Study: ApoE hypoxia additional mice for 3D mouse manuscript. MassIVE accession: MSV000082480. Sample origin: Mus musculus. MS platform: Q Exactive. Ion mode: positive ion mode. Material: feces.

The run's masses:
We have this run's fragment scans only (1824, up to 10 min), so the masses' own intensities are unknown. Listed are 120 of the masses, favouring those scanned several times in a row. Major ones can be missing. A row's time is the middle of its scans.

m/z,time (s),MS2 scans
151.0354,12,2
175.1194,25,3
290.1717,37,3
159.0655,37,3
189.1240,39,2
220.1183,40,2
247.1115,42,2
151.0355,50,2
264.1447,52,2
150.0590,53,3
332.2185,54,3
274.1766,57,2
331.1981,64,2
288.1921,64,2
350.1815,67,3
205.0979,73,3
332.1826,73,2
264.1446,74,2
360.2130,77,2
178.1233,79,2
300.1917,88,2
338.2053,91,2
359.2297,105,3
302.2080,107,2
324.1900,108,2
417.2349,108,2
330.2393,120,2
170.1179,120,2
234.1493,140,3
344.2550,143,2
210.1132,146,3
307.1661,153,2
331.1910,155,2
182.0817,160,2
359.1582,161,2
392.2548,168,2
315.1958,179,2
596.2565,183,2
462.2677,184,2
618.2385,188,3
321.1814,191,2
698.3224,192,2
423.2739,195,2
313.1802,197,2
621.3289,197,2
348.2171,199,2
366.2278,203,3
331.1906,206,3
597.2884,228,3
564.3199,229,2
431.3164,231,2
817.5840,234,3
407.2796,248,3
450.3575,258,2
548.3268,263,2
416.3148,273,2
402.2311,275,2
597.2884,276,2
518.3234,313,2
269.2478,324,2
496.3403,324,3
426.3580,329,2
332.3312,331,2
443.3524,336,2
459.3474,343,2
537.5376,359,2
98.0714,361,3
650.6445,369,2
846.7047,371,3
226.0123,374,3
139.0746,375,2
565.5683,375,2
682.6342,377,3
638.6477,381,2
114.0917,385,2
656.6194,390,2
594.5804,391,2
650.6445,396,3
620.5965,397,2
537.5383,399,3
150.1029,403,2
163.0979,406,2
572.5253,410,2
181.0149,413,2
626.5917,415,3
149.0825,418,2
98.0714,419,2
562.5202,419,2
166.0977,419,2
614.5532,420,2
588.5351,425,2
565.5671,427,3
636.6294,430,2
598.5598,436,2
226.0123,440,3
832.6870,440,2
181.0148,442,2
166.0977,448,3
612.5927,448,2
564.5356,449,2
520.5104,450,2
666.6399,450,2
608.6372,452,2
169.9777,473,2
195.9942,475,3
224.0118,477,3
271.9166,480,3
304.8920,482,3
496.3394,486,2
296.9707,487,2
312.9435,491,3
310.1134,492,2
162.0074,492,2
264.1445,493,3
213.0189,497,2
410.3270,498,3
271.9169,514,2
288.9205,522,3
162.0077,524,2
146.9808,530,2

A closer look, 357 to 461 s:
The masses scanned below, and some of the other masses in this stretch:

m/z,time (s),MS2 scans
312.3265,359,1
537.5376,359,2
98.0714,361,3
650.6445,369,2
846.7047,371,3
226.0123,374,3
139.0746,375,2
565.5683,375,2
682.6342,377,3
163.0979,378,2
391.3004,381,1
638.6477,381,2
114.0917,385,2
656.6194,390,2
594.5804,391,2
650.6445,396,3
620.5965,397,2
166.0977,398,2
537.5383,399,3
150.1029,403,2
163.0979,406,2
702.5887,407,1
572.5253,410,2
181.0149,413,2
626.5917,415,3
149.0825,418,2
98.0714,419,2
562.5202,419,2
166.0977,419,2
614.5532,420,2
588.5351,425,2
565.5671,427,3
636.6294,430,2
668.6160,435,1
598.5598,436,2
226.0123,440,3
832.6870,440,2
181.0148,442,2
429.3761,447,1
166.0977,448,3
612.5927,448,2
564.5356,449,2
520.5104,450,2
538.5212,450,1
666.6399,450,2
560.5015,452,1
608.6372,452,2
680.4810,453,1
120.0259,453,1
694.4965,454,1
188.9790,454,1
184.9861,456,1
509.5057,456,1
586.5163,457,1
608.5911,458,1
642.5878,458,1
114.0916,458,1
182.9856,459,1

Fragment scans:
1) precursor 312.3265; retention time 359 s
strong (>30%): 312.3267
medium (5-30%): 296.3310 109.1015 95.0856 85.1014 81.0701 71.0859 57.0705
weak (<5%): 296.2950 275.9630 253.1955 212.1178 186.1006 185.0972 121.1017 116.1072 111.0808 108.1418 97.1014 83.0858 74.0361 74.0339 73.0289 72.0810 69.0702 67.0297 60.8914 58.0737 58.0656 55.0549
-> C20H42NO+; most likely C20H41NO as [M+H]+. No structure assigned. Confidence 0.82.
Peaks: 55.0549 = C4H7+ | 57.0705 = C4H9+ | 58.0656 = C3H8N+ | 69.0702 = C5H9+ | 71.0859 = C5H11+ | 72.0810 = C4H10N+ | 81.0701 = C6H9+ | 83.0858 = C6H11+ | 85.1014 = C6H13+ | 95.0856 = C7H11+ | 97.1014 = C7H13+ | 109.1015 = C8H13+ | 111.0808 = C7H11O+ | 116.1072 = C6H14NO+ | 121.1017 = C9H13+ | 296.2950 = C19H38NO+ (CH4 lost) | 312.3267 = C20H42NO+ precursor

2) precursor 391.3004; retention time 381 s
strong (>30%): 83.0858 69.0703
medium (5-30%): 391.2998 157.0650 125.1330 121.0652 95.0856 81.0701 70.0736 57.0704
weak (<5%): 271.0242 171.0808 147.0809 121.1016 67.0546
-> Ranked ion formulas (unconfirmed): C28H39O+, score 0.82. Assuming C28H39O+: assigned ions: 171.0808 C12H11O+, 157.0650 C11H9O+, 147.0809 C10H11O+, 125.1330 C9H17+, 121.1016 C9H13+, 121.0652 C8H9O+, 95.0856 C7H11+, 83.0858 C6H11+, 81.0701 C6H9+, 69.0703 C5H9+, 67.0546 C5H7+, 57.0704 C4H9+.

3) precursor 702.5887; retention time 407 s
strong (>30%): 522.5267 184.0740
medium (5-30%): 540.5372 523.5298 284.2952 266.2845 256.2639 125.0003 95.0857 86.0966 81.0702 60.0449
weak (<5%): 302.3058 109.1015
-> Precursor loses C6H12O6 to 522.5267. Low-mass fragments fit 95.0857 C7H11+, 86.0966 C5H12N+, 81.0702 C6H9+, 60.0449 C2H6NO+.

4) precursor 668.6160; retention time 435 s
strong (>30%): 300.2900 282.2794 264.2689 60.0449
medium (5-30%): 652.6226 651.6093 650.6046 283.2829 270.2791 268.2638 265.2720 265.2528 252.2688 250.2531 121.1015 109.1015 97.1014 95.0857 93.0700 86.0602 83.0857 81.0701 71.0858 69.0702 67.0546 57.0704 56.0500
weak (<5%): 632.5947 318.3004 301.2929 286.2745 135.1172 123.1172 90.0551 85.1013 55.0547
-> Precursor loses H2O to 650.6046. Low-mass fragments fit 121.1015 C9H13+, 109.1015 C8H13+, 97.1014 C7H13+, 95.0857 C7H11+, 93.0700 C7H9+, 86.0602 C4H8NO+, 83.0857 C6H11+, 81.0701 C6H9+, 71.0858 C5H11+, 69.0702 C5H9+, 67.0546 C5H7+, 60.0449 C2H6NO+, 57.0704 C4H9+, 56.0500 C3H6N+. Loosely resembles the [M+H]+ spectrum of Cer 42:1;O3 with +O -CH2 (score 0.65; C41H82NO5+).

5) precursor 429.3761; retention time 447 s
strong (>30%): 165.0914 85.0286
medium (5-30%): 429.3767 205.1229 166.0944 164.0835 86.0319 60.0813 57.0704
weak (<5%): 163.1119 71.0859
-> Low-mass fragments fit 85.0286 C4H5O2+, 60.0813 C3H10N+, 57.0704 C4H9+.

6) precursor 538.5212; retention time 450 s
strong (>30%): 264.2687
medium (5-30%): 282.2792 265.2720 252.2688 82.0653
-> Level 3: Cer 18:1;O2/16:0 | C34H67NO3 | [M+H]+.
Peaks: 82.0653 = C5H8N+ | 252.2688 = C17H34N+ | 264.2687 = C18H34N+ | 282.2792 = C18H36NO+

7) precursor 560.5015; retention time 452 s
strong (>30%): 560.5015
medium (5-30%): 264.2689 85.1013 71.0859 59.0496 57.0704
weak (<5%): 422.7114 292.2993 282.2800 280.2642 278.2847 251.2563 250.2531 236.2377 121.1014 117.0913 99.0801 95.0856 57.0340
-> Comes out with scan 6, and together they fit one molecule, C34H67NO3, as [M+H]+ there and [M+Na]+ here. So this ion is probably C34H67NNaO3+.
Peaks: 57.0340 = C3H5O+ | 57.0704 = C4H9+ | 59.0496 = C3H7O+ | 71.0859 = C5H11+ | 85.1013 = C6H13+ | 95.0856 = C7H11+ | 99.0801 = C6H11O+ | 117.0913 = C6H13O2+ | 121.1014 = C9H13+ | 236.2377 = C16H30N+ | 250.2531 = C17H32N+ | 264.2689 = C18H34N+ | 278.2847 = C19H36N+ | 280.2642 = C18H34NO+ | 282.2800 = C18H36NO+ | 560.5015 = C34H67NNaO3+ precursor

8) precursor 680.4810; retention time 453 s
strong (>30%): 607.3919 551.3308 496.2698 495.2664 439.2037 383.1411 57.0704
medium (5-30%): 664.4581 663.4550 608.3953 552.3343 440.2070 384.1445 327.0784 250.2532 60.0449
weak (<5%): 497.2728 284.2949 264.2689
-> Likely Tris(2,4-di-tert-butylphenyl)phosphate, CC(C)(C)c1ccc(OP(=O)(Oc2ccc(C(C)(C)C)cc2C(C)(C)C)Oc2ccc(C(C)(C)C)cc2C(C)(C)C)c(C(C)(C)C)c1 (C42H63O4P, [M+NH4]+). Confidence 0.75. Class: Organic phosphoric acids and derivatives.
Ranked candidates for C42H63O4P [M+NH4]+: 75% Tris(2,4-di-tert-butylphenyl)phosphate, CC(C)(C)c1ccc(OP(=O)(Oc2ccc(C(C)(C)C)cc2C(C)(C)C)Oc2ccc(C(C)(C)C)cc2C(C)(C)C)c(C(C)(C)C)c1 | 25% none of these
Peaks: 57.0704 = C4H9+ from *C(C)(C)C | 250.2532 = C17H32N+ | 264.2689 = C18H34N+ | 284.2949 = C18H38NO+ | 327.0784 = C18H16O4P+ | 383.1411 = C22H24O4P+ | 439.2037 = C26H32O4P+ | 495.2664 = C30H40O4P+ | 551.3308 = C34H48O4P+ | 607.3919 = C38H56O4P+ (C4H11N lost) | 663.4550 = C42H64O4P+ (NH3 lost)

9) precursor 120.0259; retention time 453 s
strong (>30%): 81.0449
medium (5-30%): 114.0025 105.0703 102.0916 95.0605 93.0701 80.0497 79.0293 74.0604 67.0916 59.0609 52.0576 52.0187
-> Not annotated.

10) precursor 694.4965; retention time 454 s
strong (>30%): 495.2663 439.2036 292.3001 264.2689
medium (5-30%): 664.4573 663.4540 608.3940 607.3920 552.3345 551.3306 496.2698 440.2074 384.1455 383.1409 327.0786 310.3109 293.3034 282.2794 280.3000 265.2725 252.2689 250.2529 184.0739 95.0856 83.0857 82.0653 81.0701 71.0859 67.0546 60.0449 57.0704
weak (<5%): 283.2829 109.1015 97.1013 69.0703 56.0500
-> Precursor loses CH5N to 663.4540. Low-mass fragments fit 95.0856 C7H11+, 83.0857 C6H11+, 82.0653 C5H8N+, 81.0701 C6H9+, 71.0859 C5H11+, 67.0546 C5H7+, 60.0449 C2H6NO+, 57.0704 C4H9+.

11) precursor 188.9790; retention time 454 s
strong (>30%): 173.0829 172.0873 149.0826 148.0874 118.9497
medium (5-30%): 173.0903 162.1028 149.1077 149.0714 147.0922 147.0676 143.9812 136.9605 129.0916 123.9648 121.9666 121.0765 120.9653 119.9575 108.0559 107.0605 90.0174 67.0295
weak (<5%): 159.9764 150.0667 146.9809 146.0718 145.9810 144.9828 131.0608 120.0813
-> No annotation.

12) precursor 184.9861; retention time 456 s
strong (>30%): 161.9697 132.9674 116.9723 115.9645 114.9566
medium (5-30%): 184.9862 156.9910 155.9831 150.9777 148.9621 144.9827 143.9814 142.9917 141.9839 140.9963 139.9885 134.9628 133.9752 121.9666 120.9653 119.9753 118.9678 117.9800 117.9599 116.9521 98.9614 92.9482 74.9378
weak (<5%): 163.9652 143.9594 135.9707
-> Reads as inorganic or metal-containing ion. Confidence 0.80.

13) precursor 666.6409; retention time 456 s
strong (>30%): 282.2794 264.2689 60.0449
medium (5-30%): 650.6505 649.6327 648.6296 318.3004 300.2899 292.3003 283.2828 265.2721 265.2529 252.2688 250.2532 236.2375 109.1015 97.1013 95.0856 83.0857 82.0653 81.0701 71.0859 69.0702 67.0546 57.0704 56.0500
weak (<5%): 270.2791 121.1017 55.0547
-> A weak lead: Cer 42:1;O3, C42H83NO4, [M+H]+. Confidence 0.52.
Peaks: 55.0547 = C4H7+ | 56.0500 = C3H6N+ | 57.0704 = C4H9+ | 60.0449 = C2H6NO+ | 67.0546 = C5H7+ | 69.0702 = C5H9+ | 71.0859 = C5H11+ | 81.0701 = C6H9+ | 82.0653 = C5H8N+ | 83.0857 = C6H11+ | 95.0856 = C7H11+ | 97.1013 = C7H13+ | 109.1015 = C8H13+ | 121.1017 = C9H13+ | 236.2375 = C16H30N+ | 250.2532 = C17H32N+ | 252.2688 = C17H34N+ | 264.2689 = C18H34N+ | 265.2529 = C18H33O+ | 270.2791 = C17H36NO+ | 282.2794 = C18H36NO+ | 292.3003 = C20H38N+ | 300.2899 = C18H38NO2+ | 318.3004 = C18H40NO3+ | 648.6296 = C42H82NO3+ (H2O lost)

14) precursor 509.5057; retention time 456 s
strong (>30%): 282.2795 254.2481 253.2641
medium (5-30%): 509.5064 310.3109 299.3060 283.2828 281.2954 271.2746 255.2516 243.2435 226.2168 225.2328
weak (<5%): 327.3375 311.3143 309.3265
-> Likely N-[2-(tetradecanoylamino)ethyl]hexadecanamide, CCCCCCCCCCCCCCCC(=O)NCCNC(=O)CCCCCCCCCCCCC or a close isomer (C32H64N2O2, [M+H]+). Confidence 0.76. Class: Fatty Acyls.
Peaks: 225.2328 = C14H29N2+ | 226.2168 = C14H28NO+ | 243.2435 = C14H31N2O+ | 253.2641 = C16H33N2+ | 254.2481 = C16H32NO+ | 271.2746 = C16H35N2O+ | 281.2954 = C18H37N2+ | 282.2795 = C18H36NO+ | 299.3060 = C18H39N2O+ | 309.3265 = C20H41N2+ | 310.3109 = C20H40NO+ | 327.3375 = C20H43N2O+ | 509.5064 = C32H65N2O2+ precursor

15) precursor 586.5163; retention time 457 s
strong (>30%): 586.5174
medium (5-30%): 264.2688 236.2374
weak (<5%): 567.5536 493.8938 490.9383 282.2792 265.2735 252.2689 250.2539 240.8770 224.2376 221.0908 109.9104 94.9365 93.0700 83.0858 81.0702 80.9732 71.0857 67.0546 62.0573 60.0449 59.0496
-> A weak lead: Cer 36:2;O2, C36H69NO3, [M+Na]+. Confidence 0.52.
Peaks: 59.0496 = C3H7O+ | 60.0449 = C2H6NO+ | 67.0546 = C5H7+ | 71.0857 = C5H11+ | 81.0702 = C6H9+ | 83.0858 = C6H11+ | 93.0700 = C7H9+ | 224.2376 = C15H30N+ | 236.2374 = C16H30N+ | 250.2539 = C17H32N+ | 252.2689 = C17H34N+ | 264.2688 = C18H34N+ | 282.2792 = C18H36NO+ | 586.5174 = C36H69NNaO3+ precursor

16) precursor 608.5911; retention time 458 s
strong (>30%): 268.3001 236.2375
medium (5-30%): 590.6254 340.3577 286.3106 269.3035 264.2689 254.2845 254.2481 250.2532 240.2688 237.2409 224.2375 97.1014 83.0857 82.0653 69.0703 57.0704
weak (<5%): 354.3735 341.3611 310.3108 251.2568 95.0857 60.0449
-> Low-mass fragments fit 97.1014 C7H13+, 83.0857 C6H11+, 82.0653 C5H8N+, 69.0703 C5H9+, 57.0704 C4H9+.

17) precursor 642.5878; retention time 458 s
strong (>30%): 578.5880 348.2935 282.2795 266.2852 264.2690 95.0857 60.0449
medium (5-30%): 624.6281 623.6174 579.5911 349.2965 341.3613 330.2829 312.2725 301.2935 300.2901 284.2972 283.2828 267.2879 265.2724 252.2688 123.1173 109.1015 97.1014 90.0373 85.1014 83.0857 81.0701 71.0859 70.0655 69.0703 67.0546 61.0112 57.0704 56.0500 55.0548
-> C39H80NO3S+; most likely C39H79NO3S as [M+H]+. No structure assigned. Confidence 0.79.
Peaks: 55.0548 = C4H7+ | 56.0500 = C3H6N+ | 57.0704 = C4H9+ | 60.0449 = C2H6NO+ | 61.0112 = C2H5S+ | 67.0546 = C5H7+ | 69.0703 = C5H9+ | 70.0655 = C4H8N+ | 71.0859 = C5H11+ | 81.0701 = C6H9+ | 83.0857 = C6H11+ | 85.1014 = C6H13+ | 90.0373 = C3H8NS+ | 95.0857 = C7H11+ | 97.1014 = C7H13+ | 109.1015 = C8H13+ | 123.1173 = C9H15+ | 252.2688 = C17H34N+ | 264.2690 = C18H34N+ | 266.2852 = C18H36N+ | 282.2795 = C18H36NO+ | 300.2901 = C18H38NO2+ | 301.2935 = C19H41S+ | 312.2725 = C19H38NS+ | 330.2829 = C19H40NOS+ | 348.2935 = C19H42NO2S+ | 578.5880 = C38H76NO2+ (CH4OS lost)

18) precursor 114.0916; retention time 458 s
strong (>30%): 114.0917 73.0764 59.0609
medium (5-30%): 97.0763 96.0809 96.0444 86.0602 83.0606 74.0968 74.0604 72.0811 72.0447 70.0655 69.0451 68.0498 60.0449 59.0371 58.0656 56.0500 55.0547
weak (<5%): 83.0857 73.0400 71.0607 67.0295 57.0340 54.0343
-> C6H12NO+; most likely C6H11NO as [M+H]+. No structure assigned. Confidence 0.77.
Ranked candidates for C6H11NO [M+H]+: 48% Caprolactam, OC1=NCCCCC1 | 6% 3-iminohexan-2-one, CCCC(=N)C(C)=O | 46% none of these
Peaks: 54.0343 = C3H4N+ (C3H8O lost) | 55.0547 = C4H7+ (C2H5NO lost) | 56.0500 = C3H6N+ (C3H6O lost) | 57.0340 = C3H5O+ (C3H7N lost) | 58.0656 = C3H8N+ (C3H4O lost) | 60.0449 = C2H6NO+ (C4H6 lost) | 68.0498 = C4H6N+ (C2H6O lost) | 70.0655 = C4H8N+ (C2H4O lost) | 72.0447 = C3H6NO+ (C3H6 lost) | 72.0811 = C4H10N+ (C2H2O lost) | 74.0604 = C3H8NO+ (C3H4 lost) | 86.0602 = C4H8NO+ (C2H4 lost) | 96.0809 = C6H10N+ (H2O lost) | 114.0917 = C6H12NO+ precursor

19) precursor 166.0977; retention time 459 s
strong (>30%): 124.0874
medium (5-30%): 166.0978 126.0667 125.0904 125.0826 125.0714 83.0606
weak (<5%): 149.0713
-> C8H12N3O+; most likely C8H11N3O as [M+H]+. No structure assigned. Confidence 0.89.
Ranked candidates for C8H11N3O [M+H]+: 9% N-(2,5-dimethylpyrimidin-4-yl)acetamide, CC(=O)Nc1nc(C)ncc1C (in silico) | 4% CC(=O)Nc1cnc(C)nc1C (in silico) | 4% CC(=O)Nc1nc(C)cnc1C (in silico) | 83% none of these
Peaks: 83.0606 = C4H7N2+ (C4H5NO lost) | 124.0874 = C6H10N3+ (C2H2O lost) | 125.0714 = C6H9N2O+ (C2H3N lost) | 126.0667 = C5H8N3O+ (C3H4 lost) | 149.0713 = C8H9N2O+ (NH3 lost) | 166.0978 = C8H12N3O+ precursor

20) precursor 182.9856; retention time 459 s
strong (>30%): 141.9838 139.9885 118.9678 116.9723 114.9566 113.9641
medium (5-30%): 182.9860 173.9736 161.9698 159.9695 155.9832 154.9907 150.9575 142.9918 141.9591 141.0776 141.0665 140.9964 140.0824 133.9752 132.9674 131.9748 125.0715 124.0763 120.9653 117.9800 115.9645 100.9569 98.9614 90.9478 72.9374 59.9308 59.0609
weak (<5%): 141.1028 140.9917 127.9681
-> Reads as inorganic or metal-containing ion. Confidence 0.80.

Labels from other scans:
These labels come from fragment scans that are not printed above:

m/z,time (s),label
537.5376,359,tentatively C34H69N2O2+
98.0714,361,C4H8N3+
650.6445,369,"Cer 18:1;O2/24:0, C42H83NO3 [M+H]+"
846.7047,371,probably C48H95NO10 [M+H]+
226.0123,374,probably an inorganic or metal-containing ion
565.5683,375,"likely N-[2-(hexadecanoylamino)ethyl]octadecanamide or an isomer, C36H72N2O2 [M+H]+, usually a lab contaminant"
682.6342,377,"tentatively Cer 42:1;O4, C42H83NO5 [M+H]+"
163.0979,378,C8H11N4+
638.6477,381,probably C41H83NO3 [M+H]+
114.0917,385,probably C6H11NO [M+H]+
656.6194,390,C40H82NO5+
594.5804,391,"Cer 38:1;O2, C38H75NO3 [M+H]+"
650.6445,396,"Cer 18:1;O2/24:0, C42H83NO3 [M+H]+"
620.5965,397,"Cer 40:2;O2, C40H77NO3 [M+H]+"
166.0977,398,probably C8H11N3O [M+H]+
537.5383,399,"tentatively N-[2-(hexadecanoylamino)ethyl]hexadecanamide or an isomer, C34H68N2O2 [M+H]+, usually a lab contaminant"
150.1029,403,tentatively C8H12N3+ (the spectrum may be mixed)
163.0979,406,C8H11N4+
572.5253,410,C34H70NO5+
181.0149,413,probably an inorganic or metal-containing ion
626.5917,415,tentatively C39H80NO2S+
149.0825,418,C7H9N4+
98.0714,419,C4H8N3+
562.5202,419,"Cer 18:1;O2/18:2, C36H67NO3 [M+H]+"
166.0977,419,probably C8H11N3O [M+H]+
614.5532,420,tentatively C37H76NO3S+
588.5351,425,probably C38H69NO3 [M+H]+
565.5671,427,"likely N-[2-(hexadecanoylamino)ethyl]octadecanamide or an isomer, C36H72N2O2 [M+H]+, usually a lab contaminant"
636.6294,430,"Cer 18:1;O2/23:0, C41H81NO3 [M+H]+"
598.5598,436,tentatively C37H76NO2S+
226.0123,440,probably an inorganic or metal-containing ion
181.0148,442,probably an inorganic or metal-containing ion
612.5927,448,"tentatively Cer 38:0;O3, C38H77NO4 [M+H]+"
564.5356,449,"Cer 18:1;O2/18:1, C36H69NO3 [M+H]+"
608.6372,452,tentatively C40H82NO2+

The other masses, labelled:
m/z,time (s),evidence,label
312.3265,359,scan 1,probably C20H41NO [M+H]+
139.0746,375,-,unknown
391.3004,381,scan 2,unknown
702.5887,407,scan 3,unknown
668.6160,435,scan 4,unknown
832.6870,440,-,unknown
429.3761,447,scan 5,unknown
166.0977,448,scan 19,probably C8H11N3O [M+H]+
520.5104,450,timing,probably [M+H-H2O]+ of the molecule that gives 538.5212 (Cer 18:1;O2/16:0)
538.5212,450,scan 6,"Cer 18:1;O2/16:0, C34H67NO3 [M+H]+"
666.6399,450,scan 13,"tentatively Cer 42:1;O3, C42H83NO4 [M+H]+"
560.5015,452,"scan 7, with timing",probably [M+Na]+ of the molecule that gives 538.5212 (Cer 18:1;O2/16:0)
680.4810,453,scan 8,"likely Tris(2,4-di-tert-butylphenyl)phosphate, C42H63O4P [M+NH4]+, usually a lab contaminant"
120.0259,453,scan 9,unknown
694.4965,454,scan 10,unknown
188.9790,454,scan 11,unknown
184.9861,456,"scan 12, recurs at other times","probably an inorganic or metal-containing ion (perhaps background, or a peak's tail)"
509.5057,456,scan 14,"likely N-[2-(tetradecanoylamino)ethyl]hexadecanamide or an isomer, C32H64N2O2 [M+H]+, usually a lab contaminant"
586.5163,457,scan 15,"tentatively Cer 36:2;O2, C36H69NO3 [M+Na]+"
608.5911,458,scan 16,unknown
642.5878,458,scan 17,probably C39H79NO3S [M+H]+
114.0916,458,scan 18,probably C6H11NO [M+H]+
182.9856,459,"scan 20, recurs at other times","probably an inorganic or metal-containing ion (perhaps background, or a peak's tail)"

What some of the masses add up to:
- At 450 s, 3 masses probably come from one molecule, Cer 18:1;O2/16:0 (C34H67NO3): 538.5212 [M+H]+, 560.5015 [M+Na]+ and 520.5104 [M+H-H2O]+.